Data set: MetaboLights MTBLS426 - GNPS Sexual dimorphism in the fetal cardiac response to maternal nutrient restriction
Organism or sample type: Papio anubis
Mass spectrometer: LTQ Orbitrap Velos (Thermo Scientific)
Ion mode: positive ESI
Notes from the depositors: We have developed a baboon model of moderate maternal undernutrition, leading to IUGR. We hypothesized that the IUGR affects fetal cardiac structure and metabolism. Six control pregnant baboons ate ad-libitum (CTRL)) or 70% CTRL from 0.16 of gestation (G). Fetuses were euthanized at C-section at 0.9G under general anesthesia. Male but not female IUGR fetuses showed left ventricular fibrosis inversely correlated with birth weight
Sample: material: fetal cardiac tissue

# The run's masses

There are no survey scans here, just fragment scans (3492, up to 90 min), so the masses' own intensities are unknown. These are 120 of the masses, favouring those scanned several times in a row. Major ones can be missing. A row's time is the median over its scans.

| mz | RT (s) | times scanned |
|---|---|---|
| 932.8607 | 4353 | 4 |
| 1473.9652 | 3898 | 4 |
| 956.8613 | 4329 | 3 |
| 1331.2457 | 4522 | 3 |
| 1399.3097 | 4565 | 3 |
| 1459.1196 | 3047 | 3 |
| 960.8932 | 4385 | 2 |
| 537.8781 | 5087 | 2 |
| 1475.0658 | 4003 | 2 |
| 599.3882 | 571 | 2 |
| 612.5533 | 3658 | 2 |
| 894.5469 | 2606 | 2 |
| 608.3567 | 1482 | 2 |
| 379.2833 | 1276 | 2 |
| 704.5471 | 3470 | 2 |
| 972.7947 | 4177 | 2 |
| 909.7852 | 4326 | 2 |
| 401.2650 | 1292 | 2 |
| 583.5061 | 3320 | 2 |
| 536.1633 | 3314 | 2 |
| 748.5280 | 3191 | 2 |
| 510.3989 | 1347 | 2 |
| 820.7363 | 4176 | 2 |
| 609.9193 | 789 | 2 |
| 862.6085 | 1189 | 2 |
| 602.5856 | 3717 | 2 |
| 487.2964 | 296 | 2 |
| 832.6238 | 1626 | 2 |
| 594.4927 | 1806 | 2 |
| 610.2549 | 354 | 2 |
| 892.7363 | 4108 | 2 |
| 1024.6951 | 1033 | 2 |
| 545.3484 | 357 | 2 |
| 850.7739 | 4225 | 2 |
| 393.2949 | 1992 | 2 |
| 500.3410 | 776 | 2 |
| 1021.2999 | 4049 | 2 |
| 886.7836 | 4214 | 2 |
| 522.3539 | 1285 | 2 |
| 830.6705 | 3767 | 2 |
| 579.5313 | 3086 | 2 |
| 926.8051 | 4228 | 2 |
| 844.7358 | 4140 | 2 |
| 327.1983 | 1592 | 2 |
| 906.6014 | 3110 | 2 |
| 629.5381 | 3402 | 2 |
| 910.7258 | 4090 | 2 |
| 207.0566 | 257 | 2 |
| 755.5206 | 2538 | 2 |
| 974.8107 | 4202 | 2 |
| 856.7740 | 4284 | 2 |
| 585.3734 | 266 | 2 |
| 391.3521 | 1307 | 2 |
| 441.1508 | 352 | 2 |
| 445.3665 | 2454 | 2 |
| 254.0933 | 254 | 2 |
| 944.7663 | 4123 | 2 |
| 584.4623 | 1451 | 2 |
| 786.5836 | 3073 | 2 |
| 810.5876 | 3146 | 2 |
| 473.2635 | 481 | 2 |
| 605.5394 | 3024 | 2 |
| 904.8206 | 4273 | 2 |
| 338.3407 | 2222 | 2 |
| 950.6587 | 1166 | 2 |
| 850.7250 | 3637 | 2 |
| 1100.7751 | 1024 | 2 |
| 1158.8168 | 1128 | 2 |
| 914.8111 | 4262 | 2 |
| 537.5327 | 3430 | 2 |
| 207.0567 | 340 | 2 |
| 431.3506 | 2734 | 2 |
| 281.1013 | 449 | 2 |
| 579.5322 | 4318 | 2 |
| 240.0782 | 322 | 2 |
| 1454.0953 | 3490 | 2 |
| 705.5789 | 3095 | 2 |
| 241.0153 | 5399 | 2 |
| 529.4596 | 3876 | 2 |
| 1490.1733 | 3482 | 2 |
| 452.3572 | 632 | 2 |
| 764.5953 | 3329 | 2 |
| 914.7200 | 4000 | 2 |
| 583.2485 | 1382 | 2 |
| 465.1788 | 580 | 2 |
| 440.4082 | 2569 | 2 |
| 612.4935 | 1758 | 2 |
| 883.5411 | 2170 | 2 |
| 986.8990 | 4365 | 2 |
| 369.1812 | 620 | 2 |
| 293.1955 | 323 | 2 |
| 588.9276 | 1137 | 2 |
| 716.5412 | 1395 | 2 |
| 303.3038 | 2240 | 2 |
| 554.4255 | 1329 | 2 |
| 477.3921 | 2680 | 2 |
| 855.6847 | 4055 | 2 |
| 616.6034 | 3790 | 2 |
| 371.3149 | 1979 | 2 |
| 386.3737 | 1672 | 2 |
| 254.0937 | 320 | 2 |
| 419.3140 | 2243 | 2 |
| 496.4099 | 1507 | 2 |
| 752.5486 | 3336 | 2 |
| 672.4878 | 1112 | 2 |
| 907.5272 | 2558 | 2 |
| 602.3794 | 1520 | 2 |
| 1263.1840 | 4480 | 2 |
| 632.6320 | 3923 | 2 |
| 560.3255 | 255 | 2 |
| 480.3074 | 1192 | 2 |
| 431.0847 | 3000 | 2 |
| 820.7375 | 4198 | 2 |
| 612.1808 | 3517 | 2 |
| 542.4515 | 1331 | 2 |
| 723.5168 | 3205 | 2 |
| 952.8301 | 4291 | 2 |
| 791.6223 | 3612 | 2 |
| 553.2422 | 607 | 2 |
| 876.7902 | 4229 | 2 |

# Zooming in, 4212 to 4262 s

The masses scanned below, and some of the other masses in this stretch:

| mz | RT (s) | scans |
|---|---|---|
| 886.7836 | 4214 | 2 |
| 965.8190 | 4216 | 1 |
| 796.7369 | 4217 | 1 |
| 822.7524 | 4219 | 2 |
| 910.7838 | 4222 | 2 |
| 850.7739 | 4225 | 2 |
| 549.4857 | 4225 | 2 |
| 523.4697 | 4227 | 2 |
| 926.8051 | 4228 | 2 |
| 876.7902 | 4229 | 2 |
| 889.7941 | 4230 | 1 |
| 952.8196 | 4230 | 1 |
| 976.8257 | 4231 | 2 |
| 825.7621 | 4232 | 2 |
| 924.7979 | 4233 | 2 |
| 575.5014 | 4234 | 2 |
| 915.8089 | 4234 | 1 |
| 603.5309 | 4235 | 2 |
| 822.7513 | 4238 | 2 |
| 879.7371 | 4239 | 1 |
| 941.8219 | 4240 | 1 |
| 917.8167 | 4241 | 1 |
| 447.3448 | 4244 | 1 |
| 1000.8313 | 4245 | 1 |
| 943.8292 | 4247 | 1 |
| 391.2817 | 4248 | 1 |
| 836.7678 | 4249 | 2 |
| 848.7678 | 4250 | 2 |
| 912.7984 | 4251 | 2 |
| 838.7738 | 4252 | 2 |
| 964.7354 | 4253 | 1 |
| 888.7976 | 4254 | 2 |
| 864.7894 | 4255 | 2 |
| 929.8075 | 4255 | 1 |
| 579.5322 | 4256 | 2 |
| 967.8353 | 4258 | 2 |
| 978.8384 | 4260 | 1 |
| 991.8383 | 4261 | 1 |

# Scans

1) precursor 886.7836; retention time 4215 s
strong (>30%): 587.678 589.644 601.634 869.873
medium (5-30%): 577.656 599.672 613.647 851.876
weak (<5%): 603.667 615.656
Ion formula probably C56H104NO6+.

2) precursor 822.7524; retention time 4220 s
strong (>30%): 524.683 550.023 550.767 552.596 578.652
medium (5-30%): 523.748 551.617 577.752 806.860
Ion formula probably C51H100NO6+. Much of the strong signal is not assigned to this ion.

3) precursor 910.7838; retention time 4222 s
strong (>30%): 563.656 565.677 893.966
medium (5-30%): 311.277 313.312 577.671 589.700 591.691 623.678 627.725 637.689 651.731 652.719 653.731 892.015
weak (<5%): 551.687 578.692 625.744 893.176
Ion formula probably C58H104NO6+.

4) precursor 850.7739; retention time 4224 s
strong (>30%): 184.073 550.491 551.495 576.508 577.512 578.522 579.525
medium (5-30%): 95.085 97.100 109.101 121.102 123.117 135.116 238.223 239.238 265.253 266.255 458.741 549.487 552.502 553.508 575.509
Fragments with one fitting formula: 135.116 C10H15+, 123.117 C9H15+, 121.102 C9H13+, 109.101 C8H13+, 97.100 C7H13+, 95.085 C7H11+.

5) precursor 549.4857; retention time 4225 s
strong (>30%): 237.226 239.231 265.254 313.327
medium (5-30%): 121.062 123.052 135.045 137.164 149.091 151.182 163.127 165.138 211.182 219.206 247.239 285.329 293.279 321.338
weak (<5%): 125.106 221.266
Ion formula probably C35H65O4+. Much of the strong signal is not assigned to this ion.

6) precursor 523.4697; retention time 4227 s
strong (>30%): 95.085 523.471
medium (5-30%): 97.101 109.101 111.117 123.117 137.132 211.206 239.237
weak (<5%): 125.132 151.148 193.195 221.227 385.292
Ion formula probably C33H63O4+.
Annotated peaks:
  m/z 95.085 C7H11+
  m/z 97.101 C7H13+
  m/z 109.101 C8H13+
  m/z 111.117 C8H15+
  m/z 123.117 C9H15+
  m/z 125.132 C9H17+
  m/z 137.132 C10H17+
  m/z 151.148 C11H19+
  m/z 193.195 C14H25+
  m/z 211.206 C14H27O+
  m/z 221.227 C16H29+
  m/z 239.237 C16H31O+
  m/z 523.471 C33H63O4+ precursor

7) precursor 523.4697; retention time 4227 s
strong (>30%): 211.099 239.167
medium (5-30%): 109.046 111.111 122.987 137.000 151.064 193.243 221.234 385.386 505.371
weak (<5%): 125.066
The ion is C33H63O4+. A better scan would help confirm this. Much of the strong signal is not assigned to this ion.

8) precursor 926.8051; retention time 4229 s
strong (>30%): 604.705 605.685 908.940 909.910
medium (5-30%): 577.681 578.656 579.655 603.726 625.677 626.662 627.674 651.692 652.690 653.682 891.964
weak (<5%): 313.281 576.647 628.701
Ion formula probably C59H106NO6+. The selected precursor is its M+2 isotope peak.

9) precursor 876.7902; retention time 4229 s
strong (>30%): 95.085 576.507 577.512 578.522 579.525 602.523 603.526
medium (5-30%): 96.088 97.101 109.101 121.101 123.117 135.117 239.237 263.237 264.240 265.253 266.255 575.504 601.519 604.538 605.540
Ion formula probably C55H104NO6+. The selected precursor is its M+2 isotope peak.

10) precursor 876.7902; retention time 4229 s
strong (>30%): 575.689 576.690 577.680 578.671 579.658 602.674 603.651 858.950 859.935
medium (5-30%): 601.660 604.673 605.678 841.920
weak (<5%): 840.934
Ion formula probably C55H104NO6+. The selected precursor is its M+2 isotope peak.

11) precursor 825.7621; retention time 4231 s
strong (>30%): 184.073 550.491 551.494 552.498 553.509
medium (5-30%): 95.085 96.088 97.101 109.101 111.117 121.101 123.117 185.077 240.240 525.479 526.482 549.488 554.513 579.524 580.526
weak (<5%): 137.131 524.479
Fragments with one fitting formula: 123.117 C9H15+, 121.101 C9H13+, 111.117 C8H15+, 109.101 C8H13+, 97.101 C7H13+, 95.085 C7H11+.

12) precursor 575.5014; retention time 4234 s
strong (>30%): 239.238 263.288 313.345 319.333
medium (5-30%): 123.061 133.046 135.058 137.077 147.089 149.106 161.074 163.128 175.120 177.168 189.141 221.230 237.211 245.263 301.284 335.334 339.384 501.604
Ion formula probably C37H67O4+.

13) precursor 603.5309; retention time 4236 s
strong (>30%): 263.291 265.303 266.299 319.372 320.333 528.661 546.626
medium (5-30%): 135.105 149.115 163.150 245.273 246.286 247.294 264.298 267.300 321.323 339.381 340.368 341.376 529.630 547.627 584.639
The ion is C39H71O4+. A better scan would help confirm this. Much of the strong signal is not assigned to this ion.

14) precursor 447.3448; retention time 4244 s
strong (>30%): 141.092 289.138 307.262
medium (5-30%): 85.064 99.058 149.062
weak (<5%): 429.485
Ion C28H47O4+, likely [M+H]+ of C28H46O4; structure open.

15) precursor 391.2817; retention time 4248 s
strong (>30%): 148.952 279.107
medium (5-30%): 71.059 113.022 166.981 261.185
Ion formula probably C24H39O4+. A better scan would help confirm this. Much of the strong signal is not assigned to this ion.

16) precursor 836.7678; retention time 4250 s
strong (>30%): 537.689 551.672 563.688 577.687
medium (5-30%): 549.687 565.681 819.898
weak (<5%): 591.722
The ion is C52H102NO6+. A better scan would help confirm this.

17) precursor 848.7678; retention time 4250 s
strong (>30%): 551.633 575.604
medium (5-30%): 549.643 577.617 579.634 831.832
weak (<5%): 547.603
The ion is C53H102NO6+. A better scan would help confirm this.

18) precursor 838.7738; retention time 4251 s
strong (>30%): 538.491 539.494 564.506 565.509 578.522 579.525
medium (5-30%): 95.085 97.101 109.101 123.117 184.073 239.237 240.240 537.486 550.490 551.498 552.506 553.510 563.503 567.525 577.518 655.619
Ion formula probably C52H102NO6+. The selected precursor is its M+2 isotope peak.

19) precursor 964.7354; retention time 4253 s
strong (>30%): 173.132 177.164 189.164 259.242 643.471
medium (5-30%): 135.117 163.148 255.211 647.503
Ion formula probably C63H98NO6+.
Annotated peaks:
  m/z 135.117 C10H15+
  m/z 163.148 C12H19+
  m/z 173.132 C13H17+
  m/z 177.164 C13H21+
  m/z 189.164 C14H21+
  m/z 255.211 C19H27+
  m/z 259.242 C19H31+
  m/z 643.471 C43H63O4+
  m/z 647.503 C43H67O4+

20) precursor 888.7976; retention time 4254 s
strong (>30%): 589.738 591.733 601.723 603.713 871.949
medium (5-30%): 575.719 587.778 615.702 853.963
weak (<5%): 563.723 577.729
Ion formula probably C56H106NO6+.

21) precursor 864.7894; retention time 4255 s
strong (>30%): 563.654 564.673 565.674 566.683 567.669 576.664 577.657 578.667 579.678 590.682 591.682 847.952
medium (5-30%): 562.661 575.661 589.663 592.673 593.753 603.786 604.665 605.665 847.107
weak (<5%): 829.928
Ion formula probably C54H104NO6+. The selected precursor is its M+2 isotope peak.

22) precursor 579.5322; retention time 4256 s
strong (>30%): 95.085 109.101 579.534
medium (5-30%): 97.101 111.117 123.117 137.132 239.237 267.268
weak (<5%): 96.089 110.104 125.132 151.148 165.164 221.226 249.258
Ion formula probably C37H71O4+.
Annotated peaks:
  m/z 95.085 C7H11+
  m/z 97.101 C7H13+
  m/z 109.101 C8H13+
  m/z 111.117 C8H15+
  m/z 123.117 C9H15+
  m/z 125.132 C9H17+
  m/z 137.132 C10H17+
  m/z 151.148 C11H19+
  m/z 165.164 C12H21+
  m/z 221.226 C16H29+
  m/z 239.237 C16H31O+
  m/z 249.258 C18H33+
  m/z 267.268 C18H35O+
  m/z 579.534 C37H71O4+ precursor

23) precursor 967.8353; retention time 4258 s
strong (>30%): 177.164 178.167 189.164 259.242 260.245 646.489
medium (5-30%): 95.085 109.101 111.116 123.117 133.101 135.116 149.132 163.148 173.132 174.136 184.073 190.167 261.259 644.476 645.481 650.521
Fragments with one fitting formula: 173.132 C13H17+, 163.148 C12H19+, 149.132 C11H17+, 135.116 C10H15+, 133.101 C10H13+, 123.117 C9H15+, 111.116 C8H15+, 109.101 C8H13+, 95.085 C7H11+.

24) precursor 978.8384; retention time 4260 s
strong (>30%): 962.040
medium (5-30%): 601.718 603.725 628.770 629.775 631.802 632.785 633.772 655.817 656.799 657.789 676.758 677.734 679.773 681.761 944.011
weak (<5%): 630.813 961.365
Ion formula probably C63H112NO6+. A better scan would help confirm this.

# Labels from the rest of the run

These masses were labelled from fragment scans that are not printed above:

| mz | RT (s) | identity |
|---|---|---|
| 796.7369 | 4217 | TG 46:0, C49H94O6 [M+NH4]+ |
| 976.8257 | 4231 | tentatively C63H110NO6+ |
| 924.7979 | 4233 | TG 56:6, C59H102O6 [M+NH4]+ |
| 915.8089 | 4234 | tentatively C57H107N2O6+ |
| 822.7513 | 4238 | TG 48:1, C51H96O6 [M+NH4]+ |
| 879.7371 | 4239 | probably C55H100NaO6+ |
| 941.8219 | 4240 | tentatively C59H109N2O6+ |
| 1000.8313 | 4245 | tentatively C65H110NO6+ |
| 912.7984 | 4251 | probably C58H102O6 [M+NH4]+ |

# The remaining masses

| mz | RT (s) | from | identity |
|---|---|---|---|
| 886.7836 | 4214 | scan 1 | tentatively C56H104NO6+ |
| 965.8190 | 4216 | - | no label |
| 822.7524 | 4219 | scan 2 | tentatively C51H100NO6+ (the spectrum may be mixed) |
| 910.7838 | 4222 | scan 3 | tentatively C58H104NO6+ |
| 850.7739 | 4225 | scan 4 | no label |
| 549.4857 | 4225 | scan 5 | tentatively C35H65O4+ (the spectrum may be mixed) |
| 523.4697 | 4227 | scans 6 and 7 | tentatively C33H63O4+ |
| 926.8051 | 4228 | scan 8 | perhaps an isotope peak of C59H106NO6+ |
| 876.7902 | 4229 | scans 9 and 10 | perhaps an isotope peak of C55H104NO6+ |
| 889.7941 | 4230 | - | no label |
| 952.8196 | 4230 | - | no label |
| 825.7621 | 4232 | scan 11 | no label |
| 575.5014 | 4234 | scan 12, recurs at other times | tentatively C37H67O4+ (perhaps background, or a peak's tail) |
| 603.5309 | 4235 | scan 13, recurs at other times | probably C39H71O4+ (the spectrum may be mixed) (perhaps background, or a peak's tail) |
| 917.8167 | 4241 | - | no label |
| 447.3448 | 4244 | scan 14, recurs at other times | probably C28H46O4 [M+H]+ (perhaps background, or a peak's tail) |
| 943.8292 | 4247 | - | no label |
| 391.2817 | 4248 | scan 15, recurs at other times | tentatively C24H39O4+ (the spectrum may be mixed) (perhaps background, or a peak's tail) |
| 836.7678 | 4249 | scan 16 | probably C52H102NO6+ |
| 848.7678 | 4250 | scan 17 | probably C53H102NO6+ |
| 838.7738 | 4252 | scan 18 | perhaps an isotope peak of C52H102NO6+ |
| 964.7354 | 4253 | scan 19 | tentatively C63H98NO6+ |
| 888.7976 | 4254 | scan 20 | tentatively C56H106NO6+ |
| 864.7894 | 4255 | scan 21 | perhaps an isotope peak of C54H104NO6+ |
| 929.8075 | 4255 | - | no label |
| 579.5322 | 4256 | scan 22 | tentatively C37H71O4+ |
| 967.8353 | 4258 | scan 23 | no label |
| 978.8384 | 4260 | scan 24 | tentatively C63H112NO6+ |
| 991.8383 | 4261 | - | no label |